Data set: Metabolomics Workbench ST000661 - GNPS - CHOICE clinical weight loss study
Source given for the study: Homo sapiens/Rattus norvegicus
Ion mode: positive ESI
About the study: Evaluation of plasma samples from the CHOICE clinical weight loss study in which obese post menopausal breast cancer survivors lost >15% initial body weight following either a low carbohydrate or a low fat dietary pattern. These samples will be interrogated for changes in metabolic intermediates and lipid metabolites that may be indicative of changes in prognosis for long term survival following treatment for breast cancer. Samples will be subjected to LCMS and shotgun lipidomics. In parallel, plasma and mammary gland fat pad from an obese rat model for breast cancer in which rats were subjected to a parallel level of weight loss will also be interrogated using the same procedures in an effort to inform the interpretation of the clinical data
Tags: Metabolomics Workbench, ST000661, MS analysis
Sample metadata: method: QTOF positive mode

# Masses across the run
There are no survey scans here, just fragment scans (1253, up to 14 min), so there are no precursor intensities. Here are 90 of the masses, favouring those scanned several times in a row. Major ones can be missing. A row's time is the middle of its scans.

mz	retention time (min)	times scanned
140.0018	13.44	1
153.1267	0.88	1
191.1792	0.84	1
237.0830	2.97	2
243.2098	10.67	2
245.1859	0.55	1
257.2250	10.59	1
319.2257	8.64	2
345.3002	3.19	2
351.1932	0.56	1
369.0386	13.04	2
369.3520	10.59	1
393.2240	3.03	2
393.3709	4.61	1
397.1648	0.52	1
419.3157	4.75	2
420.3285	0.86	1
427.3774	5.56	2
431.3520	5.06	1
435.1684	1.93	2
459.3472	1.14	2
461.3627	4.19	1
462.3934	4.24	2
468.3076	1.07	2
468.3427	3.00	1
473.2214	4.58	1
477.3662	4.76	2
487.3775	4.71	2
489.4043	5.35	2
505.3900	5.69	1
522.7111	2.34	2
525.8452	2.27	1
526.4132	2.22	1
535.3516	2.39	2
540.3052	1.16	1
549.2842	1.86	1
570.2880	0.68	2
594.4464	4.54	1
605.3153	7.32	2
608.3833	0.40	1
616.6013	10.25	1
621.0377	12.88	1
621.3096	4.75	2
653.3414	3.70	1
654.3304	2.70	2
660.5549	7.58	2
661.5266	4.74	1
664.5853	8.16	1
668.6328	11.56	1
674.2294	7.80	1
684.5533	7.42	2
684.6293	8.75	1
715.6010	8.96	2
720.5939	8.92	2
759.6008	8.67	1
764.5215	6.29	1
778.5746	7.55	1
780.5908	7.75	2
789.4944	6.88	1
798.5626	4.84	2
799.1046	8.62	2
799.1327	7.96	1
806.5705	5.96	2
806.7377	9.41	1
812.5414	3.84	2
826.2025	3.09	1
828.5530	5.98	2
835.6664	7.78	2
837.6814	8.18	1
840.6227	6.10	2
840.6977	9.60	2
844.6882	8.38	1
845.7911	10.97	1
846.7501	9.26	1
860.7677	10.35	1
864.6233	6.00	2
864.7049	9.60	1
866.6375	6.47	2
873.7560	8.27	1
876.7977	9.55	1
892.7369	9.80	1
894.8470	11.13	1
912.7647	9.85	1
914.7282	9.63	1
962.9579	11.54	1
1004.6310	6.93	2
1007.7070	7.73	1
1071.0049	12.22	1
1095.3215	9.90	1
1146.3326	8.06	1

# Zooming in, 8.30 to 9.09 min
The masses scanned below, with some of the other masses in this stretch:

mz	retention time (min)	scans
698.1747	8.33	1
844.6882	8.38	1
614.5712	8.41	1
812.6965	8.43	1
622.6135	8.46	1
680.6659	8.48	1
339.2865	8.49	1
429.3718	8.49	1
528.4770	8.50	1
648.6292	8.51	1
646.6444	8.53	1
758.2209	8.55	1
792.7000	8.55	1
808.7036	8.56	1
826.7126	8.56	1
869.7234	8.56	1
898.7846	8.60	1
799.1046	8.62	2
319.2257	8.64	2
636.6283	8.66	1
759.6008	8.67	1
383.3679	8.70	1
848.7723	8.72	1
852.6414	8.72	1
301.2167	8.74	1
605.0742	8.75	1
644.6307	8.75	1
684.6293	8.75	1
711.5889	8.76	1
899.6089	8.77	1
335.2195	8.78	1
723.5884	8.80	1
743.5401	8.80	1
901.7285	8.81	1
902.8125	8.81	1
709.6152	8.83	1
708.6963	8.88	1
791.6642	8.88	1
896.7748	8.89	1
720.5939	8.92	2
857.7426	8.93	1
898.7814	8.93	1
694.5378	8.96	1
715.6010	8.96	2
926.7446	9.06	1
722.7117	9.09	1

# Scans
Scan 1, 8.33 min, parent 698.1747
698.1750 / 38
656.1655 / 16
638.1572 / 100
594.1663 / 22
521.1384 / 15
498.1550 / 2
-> Precursor loses C2H2O to 656.1655, C2H4O2 to 638.1572.

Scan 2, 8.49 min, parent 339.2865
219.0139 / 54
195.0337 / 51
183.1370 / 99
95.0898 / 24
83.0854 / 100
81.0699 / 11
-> Small ions: 83.0854 C6H11+, 81.0699 C6H9+.

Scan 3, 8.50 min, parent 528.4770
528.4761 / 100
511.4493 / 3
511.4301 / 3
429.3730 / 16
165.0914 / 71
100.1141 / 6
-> Tentative composition C35H62NO2+. (p = 0.75).
Peak assignments: 165.0914 C10H13O2+ | 429.3730 C29H49O2+ | 511.4493 C35H59O2+ | 528.4761 C35H62NO2+ precursor

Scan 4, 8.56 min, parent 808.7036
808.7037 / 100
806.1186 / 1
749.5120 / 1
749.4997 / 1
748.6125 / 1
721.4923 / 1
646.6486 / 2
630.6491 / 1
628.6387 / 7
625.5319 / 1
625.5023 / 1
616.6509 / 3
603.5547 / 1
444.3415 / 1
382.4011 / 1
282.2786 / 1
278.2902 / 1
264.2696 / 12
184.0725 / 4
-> Precursor loses C6H10O5 to 646.6486, C6H12O6 to 628.6387.

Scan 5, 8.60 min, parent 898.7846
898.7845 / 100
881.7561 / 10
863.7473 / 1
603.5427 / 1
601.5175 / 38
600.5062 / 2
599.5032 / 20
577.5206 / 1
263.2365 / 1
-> Lipid: TG 54:5 (C57H100O6, [M+NH4]+). Only the total of carbons and double bonds is known.
Peak assignments: 599.5032 C39H67O4+ | 601.5175 C39H69O4+ | 881.7561 C57H101O6+ | 898.7845 C57H104NO6+ precursor

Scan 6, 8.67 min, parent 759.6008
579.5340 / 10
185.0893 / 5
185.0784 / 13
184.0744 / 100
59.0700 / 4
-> Tentative composition C42H84N2O7P+. (p = 0.87).
Peak assignments: 184.0744 C5H15NO4P+ | 579.5340 C37H71O4+

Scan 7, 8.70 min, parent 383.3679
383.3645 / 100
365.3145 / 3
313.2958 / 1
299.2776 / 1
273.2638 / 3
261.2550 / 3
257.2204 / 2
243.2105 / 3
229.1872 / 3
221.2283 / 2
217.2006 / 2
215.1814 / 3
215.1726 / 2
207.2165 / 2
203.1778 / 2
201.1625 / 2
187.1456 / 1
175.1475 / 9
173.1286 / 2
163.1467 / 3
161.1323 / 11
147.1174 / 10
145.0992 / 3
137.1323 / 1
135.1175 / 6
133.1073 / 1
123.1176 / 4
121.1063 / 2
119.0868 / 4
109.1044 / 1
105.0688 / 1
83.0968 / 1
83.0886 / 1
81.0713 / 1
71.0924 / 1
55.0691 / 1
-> Tentative composition C28H47+. This scan alone may not settle the call.

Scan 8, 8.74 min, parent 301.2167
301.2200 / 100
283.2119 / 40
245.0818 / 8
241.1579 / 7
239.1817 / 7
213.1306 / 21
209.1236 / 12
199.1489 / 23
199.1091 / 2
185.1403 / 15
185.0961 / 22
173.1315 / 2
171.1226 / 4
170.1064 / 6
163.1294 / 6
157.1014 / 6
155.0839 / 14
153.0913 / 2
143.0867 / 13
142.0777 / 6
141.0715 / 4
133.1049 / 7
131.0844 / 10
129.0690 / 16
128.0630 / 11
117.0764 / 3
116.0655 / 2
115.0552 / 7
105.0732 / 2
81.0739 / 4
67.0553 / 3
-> Small ions: 157.1014 C12H13+, 115.0552 C9H7+.

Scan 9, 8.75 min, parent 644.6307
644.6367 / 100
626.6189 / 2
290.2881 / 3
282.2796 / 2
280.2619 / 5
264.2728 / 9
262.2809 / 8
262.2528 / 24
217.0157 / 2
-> Ion C43H82NO2+, likely [M+H-H2O]+ of C43H83NO3; structure open. (p = 0.93).
Peak assignments: 262.2528 C18H32N+ | 280.2619 C18H34NO+ | 282.2796 C18H36NO+ | 644.6367 C43H82NO2+ precursor

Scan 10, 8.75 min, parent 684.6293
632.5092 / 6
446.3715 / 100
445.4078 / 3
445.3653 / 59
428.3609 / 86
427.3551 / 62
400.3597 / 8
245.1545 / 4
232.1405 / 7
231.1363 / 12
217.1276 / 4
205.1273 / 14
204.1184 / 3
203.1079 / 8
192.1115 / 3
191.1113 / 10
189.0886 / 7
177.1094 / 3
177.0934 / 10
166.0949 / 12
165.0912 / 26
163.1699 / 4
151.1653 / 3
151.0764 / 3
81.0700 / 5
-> Tentatively the lipid Cer 43:2;O2 (C43H83NO3, [M+Na]+). Another ion of the same compound would help confirm this. (p = 0.53).
Peak assignments: 81.0700 C6H9+ | 165.0912 C10H13O2+ | 189.0886 C10H14NaO2+ | 231.1363 C13H20NaO2+ | 427.3551 C27H48NaO2+ | 445.3653 C27H50NaO3+

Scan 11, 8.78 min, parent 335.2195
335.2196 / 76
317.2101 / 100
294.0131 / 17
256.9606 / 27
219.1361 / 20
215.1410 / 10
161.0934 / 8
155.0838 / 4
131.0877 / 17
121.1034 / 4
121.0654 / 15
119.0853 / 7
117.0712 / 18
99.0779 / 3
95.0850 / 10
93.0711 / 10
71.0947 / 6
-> Tentative composition C20H31O4+. This scan alone may not settle the call. (p = 0.69).
Peak assignments: 95.0850 C7H11+ | 119.0853 C9H11+ | 121.0654 C8H9O+ | 317.2101 C20H29O3+ | 335.2196 C20H31O4+ precursor

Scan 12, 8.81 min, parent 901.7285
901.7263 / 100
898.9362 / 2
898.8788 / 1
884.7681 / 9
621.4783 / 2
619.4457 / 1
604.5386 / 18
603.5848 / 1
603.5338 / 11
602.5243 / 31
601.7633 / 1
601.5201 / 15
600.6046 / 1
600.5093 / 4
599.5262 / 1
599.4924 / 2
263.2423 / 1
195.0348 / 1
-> Tentative composition C57H98NaO6+.
Peak assignments: 599.5262 C36H71O6+ | 901.7263 C57H98NaO6+ precursor

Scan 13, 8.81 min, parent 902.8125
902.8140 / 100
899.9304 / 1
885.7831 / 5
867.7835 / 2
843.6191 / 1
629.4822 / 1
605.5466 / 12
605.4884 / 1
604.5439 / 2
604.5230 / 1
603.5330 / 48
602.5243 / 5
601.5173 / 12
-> Lipid: TG 54:3 (C57H104O6, [M+NH4]+). Sum composition; the individual chains are not resolved.
Peak assignments: 601.5173 C39H69O4+ | 602.5243 C39H70O4+• | 603.5330 C39H71O4+ | 902.8140 C57H108NO6+ precursor

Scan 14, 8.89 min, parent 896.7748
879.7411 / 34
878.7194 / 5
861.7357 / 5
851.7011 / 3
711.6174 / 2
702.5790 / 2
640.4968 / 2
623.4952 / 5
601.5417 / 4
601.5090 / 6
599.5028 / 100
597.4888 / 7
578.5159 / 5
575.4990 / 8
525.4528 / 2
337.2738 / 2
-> Ion C57H102NO6+, likely [M+NH4]+ of C57H98O6; structure open. (p = 0.95).
Peak assignments: 578.5159 C36H68NO4+ | 597.4888 C39H65O4+ | 599.5028 C39H67O4+ | 861.7357 C57H97O5+ | 879.7411 C57H99O6+

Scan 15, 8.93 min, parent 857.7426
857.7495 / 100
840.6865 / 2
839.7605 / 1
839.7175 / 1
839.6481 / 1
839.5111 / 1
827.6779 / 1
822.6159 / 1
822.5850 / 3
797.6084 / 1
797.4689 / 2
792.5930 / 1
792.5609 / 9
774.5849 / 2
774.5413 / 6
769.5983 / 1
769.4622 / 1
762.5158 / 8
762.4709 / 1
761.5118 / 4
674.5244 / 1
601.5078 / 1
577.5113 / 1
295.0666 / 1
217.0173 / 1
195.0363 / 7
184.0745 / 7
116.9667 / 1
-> sphingomyelin; SM 45:1;O2; C50H101N2O6P; [M+H]+. Sum composition; the individual chains are not resolved.
Peak assignments: 184.0745 C5H15NO4P+ | 601.5078 C34H70N2O4P+ | 857.7495 C50H102N2O6P+ precursor

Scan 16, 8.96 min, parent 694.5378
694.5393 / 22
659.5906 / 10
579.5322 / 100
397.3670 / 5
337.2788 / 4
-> The ion is C37H77NO8P+. This scan alone may not settle the call.

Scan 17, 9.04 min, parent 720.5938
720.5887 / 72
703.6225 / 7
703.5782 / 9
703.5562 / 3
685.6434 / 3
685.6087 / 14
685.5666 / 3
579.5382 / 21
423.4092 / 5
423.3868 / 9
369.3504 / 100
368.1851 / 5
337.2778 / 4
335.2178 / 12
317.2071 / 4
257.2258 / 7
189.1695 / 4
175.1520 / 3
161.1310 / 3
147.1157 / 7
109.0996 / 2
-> The ion is C47H78NO4+. (p = 0.95).
Peak assignments: 257.2258 C19H29+ | 368.1851 C22H26NO4+ | 369.3504 C27H45+ | 720.5887 C47H78NO4+ precursor

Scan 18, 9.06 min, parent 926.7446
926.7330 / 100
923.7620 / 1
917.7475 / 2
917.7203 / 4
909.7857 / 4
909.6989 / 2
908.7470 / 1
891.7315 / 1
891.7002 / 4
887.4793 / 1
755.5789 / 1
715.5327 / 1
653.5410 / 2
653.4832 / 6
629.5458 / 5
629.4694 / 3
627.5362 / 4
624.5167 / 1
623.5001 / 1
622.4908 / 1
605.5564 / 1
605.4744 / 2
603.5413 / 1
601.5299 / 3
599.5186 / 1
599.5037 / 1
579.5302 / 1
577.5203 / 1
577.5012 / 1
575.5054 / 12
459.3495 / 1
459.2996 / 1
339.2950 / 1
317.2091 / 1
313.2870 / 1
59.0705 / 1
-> The ion is C55H101NNaO8+. Another ion of the same compound would help confirm this. (p = 0.95).
Peak assignments: 317.2091 C18H30NaO3+ | 575.5054 C37H67O4+ | 577.5012 C33H69O7+ | 579.5302 C35H72NaO4+ | 601.5299 C41H70NaO+ | 622.4908 C39H67NaO4+• | 623.5001 C39H68NaO4+ | 629.5458 C39H74NaO4+ | 755.5789 C45H80NaO7+ | 926.7330 C55H101NNaO8+ precursor

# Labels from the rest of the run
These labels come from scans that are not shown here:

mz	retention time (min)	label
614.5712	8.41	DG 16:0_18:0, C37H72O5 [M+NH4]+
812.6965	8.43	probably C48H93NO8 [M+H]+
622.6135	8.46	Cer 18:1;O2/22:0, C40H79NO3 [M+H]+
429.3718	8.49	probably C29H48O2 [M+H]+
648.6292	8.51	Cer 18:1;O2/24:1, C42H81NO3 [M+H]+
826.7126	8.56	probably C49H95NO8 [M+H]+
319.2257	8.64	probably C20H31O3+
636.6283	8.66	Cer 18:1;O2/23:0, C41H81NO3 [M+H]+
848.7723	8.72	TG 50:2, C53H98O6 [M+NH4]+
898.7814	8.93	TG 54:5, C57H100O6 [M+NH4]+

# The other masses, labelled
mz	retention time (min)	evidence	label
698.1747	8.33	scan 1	unknown
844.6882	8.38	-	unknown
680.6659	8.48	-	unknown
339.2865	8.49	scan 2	unknown
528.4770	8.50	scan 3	tentatively C35H62NO2+
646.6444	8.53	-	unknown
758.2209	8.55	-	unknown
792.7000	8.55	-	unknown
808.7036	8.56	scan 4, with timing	probably [M+H-H2O]+ of the molecule that gives 826.7126 (C49H95NO8)
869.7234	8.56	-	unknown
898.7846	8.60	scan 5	TG 54:5, C57H100O6 [M+NH4]+
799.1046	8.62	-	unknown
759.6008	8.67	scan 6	tentatively C42H84N2O7P+
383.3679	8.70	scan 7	tentatively C28H47+
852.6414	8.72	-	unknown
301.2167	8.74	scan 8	unknown
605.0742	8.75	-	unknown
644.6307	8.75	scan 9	probably C43H83NO3 [M+H-H2O]+
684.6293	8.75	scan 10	tentatively Cer 43:2;O2, C43H83NO3 [M+Na]+
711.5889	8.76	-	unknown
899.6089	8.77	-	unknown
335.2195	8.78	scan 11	tentatively C20H31O4+
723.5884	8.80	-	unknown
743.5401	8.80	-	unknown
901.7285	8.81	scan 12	tentatively C57H98NaO6+
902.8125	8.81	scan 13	TG 54:3, C57H104O6 [M+NH4]+
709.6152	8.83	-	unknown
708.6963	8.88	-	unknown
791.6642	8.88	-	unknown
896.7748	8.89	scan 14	probably C57H98O6 [M+NH4]+
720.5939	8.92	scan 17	C47H78NO4+
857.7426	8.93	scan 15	SM 45:1;O2, C50H101N2O6P [M+H]+
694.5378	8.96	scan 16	probably C37H77NO8P+
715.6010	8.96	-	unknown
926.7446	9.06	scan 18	probably C55H101NNaO8+
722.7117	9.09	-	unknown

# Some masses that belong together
- At 8.56 min, 2 masses probably come from one molecule, C49H95NO8: 826.7126 [M+H]+ and 808.7036 [M+H-H2O]+.